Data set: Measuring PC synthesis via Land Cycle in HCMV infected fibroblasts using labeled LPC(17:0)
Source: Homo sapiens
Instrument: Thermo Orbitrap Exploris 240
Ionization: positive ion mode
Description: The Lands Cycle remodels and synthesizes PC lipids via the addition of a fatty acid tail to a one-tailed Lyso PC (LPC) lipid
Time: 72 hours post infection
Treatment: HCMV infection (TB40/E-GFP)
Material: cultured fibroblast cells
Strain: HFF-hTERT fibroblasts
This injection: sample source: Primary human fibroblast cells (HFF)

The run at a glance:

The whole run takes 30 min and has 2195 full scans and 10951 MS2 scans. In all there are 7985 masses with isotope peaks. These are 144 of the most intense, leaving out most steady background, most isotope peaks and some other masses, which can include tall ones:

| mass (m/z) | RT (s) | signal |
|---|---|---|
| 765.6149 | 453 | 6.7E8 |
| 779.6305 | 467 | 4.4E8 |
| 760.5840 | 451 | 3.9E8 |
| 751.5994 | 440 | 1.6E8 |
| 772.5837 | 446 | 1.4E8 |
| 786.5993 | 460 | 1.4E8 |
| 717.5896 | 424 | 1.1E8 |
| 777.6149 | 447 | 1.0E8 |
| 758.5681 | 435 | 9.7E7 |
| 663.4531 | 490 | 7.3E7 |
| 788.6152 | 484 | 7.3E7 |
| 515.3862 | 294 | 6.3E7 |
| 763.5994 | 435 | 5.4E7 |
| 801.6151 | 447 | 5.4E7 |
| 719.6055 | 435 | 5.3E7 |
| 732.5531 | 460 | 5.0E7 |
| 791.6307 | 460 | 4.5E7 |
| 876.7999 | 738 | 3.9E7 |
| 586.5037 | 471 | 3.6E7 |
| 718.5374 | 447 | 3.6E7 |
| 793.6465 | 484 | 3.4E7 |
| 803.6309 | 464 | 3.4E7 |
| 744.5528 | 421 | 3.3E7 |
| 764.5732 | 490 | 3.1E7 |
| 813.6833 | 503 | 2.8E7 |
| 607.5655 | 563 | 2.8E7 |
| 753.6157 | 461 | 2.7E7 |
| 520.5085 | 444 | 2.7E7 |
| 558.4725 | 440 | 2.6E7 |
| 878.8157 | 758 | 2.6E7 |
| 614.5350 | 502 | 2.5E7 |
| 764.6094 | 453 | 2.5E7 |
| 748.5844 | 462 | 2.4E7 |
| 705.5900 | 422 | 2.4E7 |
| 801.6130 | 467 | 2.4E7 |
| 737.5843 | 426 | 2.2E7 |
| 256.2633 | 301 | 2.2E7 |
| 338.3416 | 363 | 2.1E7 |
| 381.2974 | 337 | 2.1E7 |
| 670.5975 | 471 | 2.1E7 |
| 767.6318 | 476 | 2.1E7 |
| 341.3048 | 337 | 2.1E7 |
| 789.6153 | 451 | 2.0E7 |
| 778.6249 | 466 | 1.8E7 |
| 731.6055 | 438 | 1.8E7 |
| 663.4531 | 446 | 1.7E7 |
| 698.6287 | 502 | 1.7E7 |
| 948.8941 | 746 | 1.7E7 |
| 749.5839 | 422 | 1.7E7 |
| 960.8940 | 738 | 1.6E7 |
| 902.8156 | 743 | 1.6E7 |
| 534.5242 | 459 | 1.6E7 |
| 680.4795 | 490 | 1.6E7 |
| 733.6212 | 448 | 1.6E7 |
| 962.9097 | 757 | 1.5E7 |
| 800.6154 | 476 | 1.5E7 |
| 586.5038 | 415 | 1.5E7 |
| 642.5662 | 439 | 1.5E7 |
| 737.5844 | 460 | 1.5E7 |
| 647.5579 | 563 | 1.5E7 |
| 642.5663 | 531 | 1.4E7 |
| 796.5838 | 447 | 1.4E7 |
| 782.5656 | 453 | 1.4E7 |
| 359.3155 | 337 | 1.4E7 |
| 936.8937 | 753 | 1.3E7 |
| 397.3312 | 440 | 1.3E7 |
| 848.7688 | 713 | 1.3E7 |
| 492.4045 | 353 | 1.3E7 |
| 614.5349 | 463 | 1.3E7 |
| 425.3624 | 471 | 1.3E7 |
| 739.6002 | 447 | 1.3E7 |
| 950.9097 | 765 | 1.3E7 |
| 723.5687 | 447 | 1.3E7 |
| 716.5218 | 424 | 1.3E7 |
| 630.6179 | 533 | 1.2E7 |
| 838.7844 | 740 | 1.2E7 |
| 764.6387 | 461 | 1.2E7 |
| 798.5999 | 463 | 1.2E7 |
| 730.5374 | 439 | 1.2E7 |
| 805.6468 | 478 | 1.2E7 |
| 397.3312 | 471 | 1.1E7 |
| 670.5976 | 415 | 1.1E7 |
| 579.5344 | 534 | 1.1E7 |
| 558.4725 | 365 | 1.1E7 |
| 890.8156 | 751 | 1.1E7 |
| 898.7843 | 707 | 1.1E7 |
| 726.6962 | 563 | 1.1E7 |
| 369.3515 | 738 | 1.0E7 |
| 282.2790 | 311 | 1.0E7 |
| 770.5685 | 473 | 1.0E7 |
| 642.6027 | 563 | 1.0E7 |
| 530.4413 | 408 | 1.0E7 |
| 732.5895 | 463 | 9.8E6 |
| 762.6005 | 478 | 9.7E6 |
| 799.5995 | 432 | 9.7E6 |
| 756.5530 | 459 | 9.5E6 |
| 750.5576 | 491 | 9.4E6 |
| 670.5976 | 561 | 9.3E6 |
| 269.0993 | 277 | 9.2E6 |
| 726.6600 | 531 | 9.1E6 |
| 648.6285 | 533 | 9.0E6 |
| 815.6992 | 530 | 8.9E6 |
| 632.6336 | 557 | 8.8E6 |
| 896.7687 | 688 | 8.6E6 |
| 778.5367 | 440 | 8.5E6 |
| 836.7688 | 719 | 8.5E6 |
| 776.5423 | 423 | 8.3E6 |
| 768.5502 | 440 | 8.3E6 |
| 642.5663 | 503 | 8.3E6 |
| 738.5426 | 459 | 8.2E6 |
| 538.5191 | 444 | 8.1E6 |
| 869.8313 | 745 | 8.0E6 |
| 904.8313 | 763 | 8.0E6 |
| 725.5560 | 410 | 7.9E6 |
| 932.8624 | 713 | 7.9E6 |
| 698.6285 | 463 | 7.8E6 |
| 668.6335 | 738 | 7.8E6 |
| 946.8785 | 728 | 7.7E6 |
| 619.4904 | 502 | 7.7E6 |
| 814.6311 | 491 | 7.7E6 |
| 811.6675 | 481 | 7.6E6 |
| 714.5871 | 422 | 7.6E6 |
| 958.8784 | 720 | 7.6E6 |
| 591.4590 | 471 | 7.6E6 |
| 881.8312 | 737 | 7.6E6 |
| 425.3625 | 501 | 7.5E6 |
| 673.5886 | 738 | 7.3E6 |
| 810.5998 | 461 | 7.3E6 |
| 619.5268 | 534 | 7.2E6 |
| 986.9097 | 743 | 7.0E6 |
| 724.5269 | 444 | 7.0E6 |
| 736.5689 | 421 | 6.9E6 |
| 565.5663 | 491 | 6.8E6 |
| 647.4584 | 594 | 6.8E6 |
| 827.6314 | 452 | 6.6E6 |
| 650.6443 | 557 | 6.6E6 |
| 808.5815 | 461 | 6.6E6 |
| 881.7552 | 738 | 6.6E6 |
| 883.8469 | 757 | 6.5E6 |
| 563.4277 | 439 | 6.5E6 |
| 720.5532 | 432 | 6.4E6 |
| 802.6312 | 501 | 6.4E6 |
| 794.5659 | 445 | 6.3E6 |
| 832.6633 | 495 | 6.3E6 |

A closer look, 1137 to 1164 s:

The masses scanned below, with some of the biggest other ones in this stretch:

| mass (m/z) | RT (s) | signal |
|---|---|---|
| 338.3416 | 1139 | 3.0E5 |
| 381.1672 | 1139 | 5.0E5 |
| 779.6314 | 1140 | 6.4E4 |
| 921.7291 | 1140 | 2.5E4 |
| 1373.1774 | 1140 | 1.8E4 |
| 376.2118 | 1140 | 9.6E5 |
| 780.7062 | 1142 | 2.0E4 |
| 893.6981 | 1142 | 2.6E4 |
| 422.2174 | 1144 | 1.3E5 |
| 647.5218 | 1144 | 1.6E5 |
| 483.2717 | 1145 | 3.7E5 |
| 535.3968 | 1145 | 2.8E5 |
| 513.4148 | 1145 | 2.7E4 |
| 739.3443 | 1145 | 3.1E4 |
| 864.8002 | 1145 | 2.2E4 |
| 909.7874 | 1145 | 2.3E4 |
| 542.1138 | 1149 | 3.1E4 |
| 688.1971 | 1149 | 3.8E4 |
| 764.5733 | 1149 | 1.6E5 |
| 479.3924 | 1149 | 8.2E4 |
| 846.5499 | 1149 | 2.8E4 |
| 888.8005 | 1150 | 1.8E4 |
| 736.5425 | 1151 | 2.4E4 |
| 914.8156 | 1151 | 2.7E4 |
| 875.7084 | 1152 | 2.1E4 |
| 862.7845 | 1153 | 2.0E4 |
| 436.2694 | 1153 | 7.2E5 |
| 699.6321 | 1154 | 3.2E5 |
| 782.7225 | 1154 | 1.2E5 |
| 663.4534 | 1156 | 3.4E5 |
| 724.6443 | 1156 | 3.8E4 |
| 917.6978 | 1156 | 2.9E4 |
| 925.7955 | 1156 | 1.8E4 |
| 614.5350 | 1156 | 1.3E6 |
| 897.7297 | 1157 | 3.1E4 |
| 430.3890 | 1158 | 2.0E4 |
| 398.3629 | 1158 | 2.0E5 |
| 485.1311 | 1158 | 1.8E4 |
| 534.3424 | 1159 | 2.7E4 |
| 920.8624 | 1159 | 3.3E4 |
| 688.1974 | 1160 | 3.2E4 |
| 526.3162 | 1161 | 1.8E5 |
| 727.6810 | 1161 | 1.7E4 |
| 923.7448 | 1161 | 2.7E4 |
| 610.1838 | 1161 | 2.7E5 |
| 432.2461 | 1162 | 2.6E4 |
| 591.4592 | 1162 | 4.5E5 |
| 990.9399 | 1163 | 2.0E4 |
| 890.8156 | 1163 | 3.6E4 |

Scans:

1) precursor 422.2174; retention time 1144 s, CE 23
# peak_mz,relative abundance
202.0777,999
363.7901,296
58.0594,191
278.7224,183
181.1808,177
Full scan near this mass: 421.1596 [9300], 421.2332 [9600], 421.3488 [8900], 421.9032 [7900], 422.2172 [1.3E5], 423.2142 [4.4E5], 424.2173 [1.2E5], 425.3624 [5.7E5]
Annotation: Ion formula probably C22H32NO7+. This scan alone may not settle the call. (p = 0.77)

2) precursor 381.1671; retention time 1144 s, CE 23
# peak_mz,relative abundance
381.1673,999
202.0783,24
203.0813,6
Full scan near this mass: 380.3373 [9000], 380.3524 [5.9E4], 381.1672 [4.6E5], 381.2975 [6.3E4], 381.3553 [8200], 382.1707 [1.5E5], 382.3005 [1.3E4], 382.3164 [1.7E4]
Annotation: Ion formula probably C21H26NaO5+. Another ion of the same compound would help confirm this. (p = 0.81)

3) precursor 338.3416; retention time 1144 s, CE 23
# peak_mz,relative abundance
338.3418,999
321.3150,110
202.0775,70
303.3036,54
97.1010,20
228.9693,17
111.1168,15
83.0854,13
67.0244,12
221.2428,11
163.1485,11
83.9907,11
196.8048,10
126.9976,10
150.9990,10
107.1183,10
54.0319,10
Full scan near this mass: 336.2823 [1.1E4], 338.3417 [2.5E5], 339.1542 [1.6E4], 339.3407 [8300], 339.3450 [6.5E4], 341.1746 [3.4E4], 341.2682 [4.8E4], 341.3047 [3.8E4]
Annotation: Precursor loses NH3 to 321.3150, H2O + NH3 to 303.3036. Ion formula C22H44NO+; adduct and structure open. This scan alone may not settle the call. (p = 0.97)

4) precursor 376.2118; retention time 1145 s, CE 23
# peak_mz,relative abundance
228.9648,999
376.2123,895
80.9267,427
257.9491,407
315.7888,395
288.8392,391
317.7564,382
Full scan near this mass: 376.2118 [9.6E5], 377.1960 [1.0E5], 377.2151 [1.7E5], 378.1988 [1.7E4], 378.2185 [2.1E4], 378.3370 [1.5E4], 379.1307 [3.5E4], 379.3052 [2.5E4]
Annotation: Ion formula probably C21H30NO5+. This scan alone may not settle the call. Some main peaks are unassigned, so the spectrum may be mixed.

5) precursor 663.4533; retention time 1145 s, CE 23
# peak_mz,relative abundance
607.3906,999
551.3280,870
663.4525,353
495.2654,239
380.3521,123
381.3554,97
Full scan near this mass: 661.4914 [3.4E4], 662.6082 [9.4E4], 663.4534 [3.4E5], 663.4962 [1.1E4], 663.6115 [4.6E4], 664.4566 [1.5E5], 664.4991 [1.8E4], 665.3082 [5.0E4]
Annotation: Precursor loses C4H8 to 607.3906. Fragments: 607.3906 C38H56O4P+, 551.3280 C34H48O4P+, 495.2654 C30H40O4P+. Likely Tris(2,4-di-tert-butylphenyl)phosphate, CC(C)(C)c1ccc(OP(=O)(Oc2ccc(C(C)(C)C)cc2C(C)(C)C)Oc2ccc(C(C)(C)C)cc2C(C)(C)C)c(C(C)(C)C)c1 (C42H63O4P, [M+H]+). (p = 0.78). Likely class: Organic phosphoric acids and derivatives.
Structure candidates for C42H63O4P [M+H]+, most likely first: Tris(2,4-di-tert-butylphenyl)phosphate, CC(C)(C)c1ccc(OP(=O)(Oc2ccc(C(C)(C)C)cc2C(C)(C)C)Oc2ccc(C(C)(C)C)cc2C(C)(C)C)c(C(C)(C)C)c1, p=0.78; other, p=0.22

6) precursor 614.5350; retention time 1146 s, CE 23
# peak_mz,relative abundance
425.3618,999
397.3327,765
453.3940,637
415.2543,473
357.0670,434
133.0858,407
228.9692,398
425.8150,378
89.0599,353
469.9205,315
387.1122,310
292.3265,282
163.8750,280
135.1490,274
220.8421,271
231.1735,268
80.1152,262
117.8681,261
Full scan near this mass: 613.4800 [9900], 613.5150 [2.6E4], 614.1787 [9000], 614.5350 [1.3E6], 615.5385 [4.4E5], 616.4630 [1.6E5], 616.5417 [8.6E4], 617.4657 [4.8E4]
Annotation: Assigned product ions: 453.3940 C28H53O4+, 425.3618 C26H49O4+, 231.1735 C16H23O+. C36H72NO6+; most likely C36H68O6 as [M+NH4]+. No structure assigned. Some main peaks are unassigned, so the spectrum may be mixed.

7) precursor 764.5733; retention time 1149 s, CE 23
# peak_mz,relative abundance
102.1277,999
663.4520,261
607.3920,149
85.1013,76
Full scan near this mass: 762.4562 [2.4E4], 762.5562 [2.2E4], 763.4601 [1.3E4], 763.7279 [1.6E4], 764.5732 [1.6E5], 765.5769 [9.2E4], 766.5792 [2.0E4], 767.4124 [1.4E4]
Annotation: Formula: undetermined. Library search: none.

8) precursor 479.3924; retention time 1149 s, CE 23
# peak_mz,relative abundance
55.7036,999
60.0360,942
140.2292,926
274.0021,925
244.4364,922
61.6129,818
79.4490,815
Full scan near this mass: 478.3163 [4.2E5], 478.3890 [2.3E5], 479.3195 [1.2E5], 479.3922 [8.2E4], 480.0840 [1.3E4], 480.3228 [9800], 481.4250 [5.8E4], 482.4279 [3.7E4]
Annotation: Ion formula probably C29H52NO4+. The selected precursor is its M+1 isotope peak. The spectrum may be mixed.

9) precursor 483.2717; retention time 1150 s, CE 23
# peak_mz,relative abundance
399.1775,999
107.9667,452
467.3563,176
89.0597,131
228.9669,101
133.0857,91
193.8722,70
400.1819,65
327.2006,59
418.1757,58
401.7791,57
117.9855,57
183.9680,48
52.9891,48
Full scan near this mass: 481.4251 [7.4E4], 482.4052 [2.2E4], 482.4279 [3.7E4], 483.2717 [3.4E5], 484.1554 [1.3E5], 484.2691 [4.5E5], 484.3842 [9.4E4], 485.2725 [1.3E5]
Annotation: Formula: undetermined. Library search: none.

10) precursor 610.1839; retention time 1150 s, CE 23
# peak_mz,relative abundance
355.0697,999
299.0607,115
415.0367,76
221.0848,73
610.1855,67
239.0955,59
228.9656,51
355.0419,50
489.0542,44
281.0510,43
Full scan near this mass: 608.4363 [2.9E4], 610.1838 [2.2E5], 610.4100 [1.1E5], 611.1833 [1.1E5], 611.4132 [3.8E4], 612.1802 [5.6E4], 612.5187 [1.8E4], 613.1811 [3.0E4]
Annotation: Likely siloxane background ion. (p = 0.95)

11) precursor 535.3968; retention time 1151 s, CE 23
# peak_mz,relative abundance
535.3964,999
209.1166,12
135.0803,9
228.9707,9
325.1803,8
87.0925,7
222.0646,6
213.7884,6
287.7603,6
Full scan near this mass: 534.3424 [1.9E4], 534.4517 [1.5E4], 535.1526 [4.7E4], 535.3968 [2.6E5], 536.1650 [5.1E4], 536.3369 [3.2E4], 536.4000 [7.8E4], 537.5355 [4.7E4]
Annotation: Ion formula probably C30H56NaO6+. Another ion of the same compound would help confirm this.

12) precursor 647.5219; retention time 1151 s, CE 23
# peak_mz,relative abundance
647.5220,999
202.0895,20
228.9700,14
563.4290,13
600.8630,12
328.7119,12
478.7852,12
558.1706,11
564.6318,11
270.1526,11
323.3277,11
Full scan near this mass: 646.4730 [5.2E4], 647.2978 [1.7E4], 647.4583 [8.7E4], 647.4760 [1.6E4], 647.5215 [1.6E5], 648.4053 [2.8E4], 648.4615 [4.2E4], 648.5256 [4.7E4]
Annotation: Ion formula C38H72NaO6+; adduct and structure open. Another ion of the same compound would help confirm this.

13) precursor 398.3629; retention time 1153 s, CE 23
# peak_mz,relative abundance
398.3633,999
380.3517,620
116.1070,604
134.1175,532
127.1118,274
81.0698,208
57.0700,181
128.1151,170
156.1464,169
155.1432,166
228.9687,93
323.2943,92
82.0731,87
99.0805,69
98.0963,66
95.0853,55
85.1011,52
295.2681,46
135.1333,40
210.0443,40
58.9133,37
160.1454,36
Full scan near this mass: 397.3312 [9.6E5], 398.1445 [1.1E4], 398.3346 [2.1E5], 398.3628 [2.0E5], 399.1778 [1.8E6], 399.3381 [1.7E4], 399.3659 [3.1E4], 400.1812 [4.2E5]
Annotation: Precursor loses H2O to 380.3517. A weak lead: FA 18:1 amide of diisopropanolamine, C24H47NO3, [M+H]+. (p = 0.58) The spectrum may be mixed.

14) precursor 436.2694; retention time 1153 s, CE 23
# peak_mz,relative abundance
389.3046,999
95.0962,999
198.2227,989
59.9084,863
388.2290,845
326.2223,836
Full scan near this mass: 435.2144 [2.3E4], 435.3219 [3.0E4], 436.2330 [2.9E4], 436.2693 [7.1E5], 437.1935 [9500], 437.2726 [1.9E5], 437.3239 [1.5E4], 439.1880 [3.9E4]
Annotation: Ion formula probably C24H38NO6+. This scan alone may not settle the call. Some main peaks are unassigned, so the spectrum may be mixed.

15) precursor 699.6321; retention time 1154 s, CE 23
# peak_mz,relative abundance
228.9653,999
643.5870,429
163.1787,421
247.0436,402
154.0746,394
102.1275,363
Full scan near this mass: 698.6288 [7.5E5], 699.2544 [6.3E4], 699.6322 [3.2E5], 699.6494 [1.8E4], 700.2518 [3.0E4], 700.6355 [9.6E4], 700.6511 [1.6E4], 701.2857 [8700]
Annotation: Ion formula probably C42H84NO6+. The selected precursor is its M+1 isotope peak.

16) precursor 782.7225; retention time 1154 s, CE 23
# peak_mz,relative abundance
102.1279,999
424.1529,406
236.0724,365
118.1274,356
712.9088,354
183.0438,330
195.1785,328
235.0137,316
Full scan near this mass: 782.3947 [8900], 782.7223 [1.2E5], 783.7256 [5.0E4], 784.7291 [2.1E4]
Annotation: Ion formula C48H96NO6+; adduct and structure open.

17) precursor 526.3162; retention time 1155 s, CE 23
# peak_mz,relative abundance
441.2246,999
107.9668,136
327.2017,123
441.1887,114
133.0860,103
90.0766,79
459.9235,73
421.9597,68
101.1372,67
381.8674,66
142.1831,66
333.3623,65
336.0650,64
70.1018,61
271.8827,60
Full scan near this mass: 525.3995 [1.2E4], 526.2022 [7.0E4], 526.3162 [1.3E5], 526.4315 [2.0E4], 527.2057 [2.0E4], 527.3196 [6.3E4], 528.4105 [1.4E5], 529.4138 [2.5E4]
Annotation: Formula: undetermined. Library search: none.

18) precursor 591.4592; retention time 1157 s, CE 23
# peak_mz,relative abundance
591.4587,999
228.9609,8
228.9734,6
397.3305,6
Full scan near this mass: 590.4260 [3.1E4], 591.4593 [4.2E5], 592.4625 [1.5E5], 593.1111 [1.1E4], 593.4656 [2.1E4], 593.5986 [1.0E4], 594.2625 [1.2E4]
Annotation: Ion formula C34H64NaO6+; adduct and structure open. This scan alone may not settle the call.

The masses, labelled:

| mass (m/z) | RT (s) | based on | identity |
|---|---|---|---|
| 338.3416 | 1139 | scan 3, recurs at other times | probably C22H44NO+ (perhaps background, or a peak's tail) |
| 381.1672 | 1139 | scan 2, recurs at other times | tentatively C21H26NaO5+ (perhaps background, or a peak's tail) |
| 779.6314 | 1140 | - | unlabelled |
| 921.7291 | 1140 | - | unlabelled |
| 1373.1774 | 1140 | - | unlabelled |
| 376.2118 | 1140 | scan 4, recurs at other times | tentatively C21H30NO5+ (the spectrum may be mixed) (perhaps background, or a peak's tail) |
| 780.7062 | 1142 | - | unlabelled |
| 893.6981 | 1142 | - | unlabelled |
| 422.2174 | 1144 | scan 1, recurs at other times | tentatively C22H32NO7+ (perhaps background, or a peak's tail) |
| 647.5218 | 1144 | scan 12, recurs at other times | probably C38H72NaO6+ (perhaps background, or a peak's tail) |
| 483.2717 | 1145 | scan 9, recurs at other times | unlabelled (perhaps background, or a peak's tail) |
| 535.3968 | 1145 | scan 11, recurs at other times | tentatively C30H56NaO6+ (perhaps background, or a peak's tail) |
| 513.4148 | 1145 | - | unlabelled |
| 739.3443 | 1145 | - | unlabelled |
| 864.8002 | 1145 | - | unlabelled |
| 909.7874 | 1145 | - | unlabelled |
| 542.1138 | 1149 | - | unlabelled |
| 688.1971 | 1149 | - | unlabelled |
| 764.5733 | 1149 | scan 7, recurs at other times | unlabelled (perhaps background, or a peak's tail) |
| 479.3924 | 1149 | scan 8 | perhaps an isotope peak of C29H52NO4+ |
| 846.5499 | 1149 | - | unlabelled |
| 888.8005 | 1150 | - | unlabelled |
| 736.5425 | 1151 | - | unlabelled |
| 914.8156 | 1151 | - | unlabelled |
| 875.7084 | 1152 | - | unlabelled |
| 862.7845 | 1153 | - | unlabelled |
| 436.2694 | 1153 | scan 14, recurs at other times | tentatively C24H38NO6+ (the spectrum may be mixed) (perhaps background, or a peak's tail) |
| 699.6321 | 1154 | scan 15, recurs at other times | perhaps an isotope peak of C42H84NO6+ (perhaps background, or a peak's tail) |
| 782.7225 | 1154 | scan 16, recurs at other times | probably C48H96NO6+ (perhaps background, or a peak's tail) |
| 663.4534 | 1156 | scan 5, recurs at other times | likely Tris(2,4-di-tert-butylphenyl)phosphate, C42H63O4P [M+H]+, usually a lab contaminant (perhaps background, or a peak's tail) |
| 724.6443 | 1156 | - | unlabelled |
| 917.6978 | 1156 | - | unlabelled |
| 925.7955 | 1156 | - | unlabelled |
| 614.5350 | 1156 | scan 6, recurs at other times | probably C36H68O6 [M+NH4]+ (the spectrum may be mixed) (perhaps background, or a peak's tail) |
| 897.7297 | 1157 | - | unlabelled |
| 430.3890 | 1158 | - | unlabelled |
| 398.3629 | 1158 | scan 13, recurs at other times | tentatively FA 18:1 amide of diisopropanolamine, C24H47NO3 [M+H]+ (the spectrum may be mixed), usually a lab contaminant (perhaps background, or a peak's tail) |
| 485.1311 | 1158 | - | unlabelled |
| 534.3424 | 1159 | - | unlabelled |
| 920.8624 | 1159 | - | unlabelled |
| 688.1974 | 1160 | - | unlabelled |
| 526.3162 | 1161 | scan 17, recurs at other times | unlabelled (perhaps background, or a peak's tail) |
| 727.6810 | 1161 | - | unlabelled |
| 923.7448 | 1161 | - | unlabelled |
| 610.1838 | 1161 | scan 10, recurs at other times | probably a siloxane background ion (perhaps background, or a peak's tail) |
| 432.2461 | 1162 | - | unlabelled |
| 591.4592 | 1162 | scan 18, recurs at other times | probably C34H64NaO6+ (perhaps background, or a peak's tail) |
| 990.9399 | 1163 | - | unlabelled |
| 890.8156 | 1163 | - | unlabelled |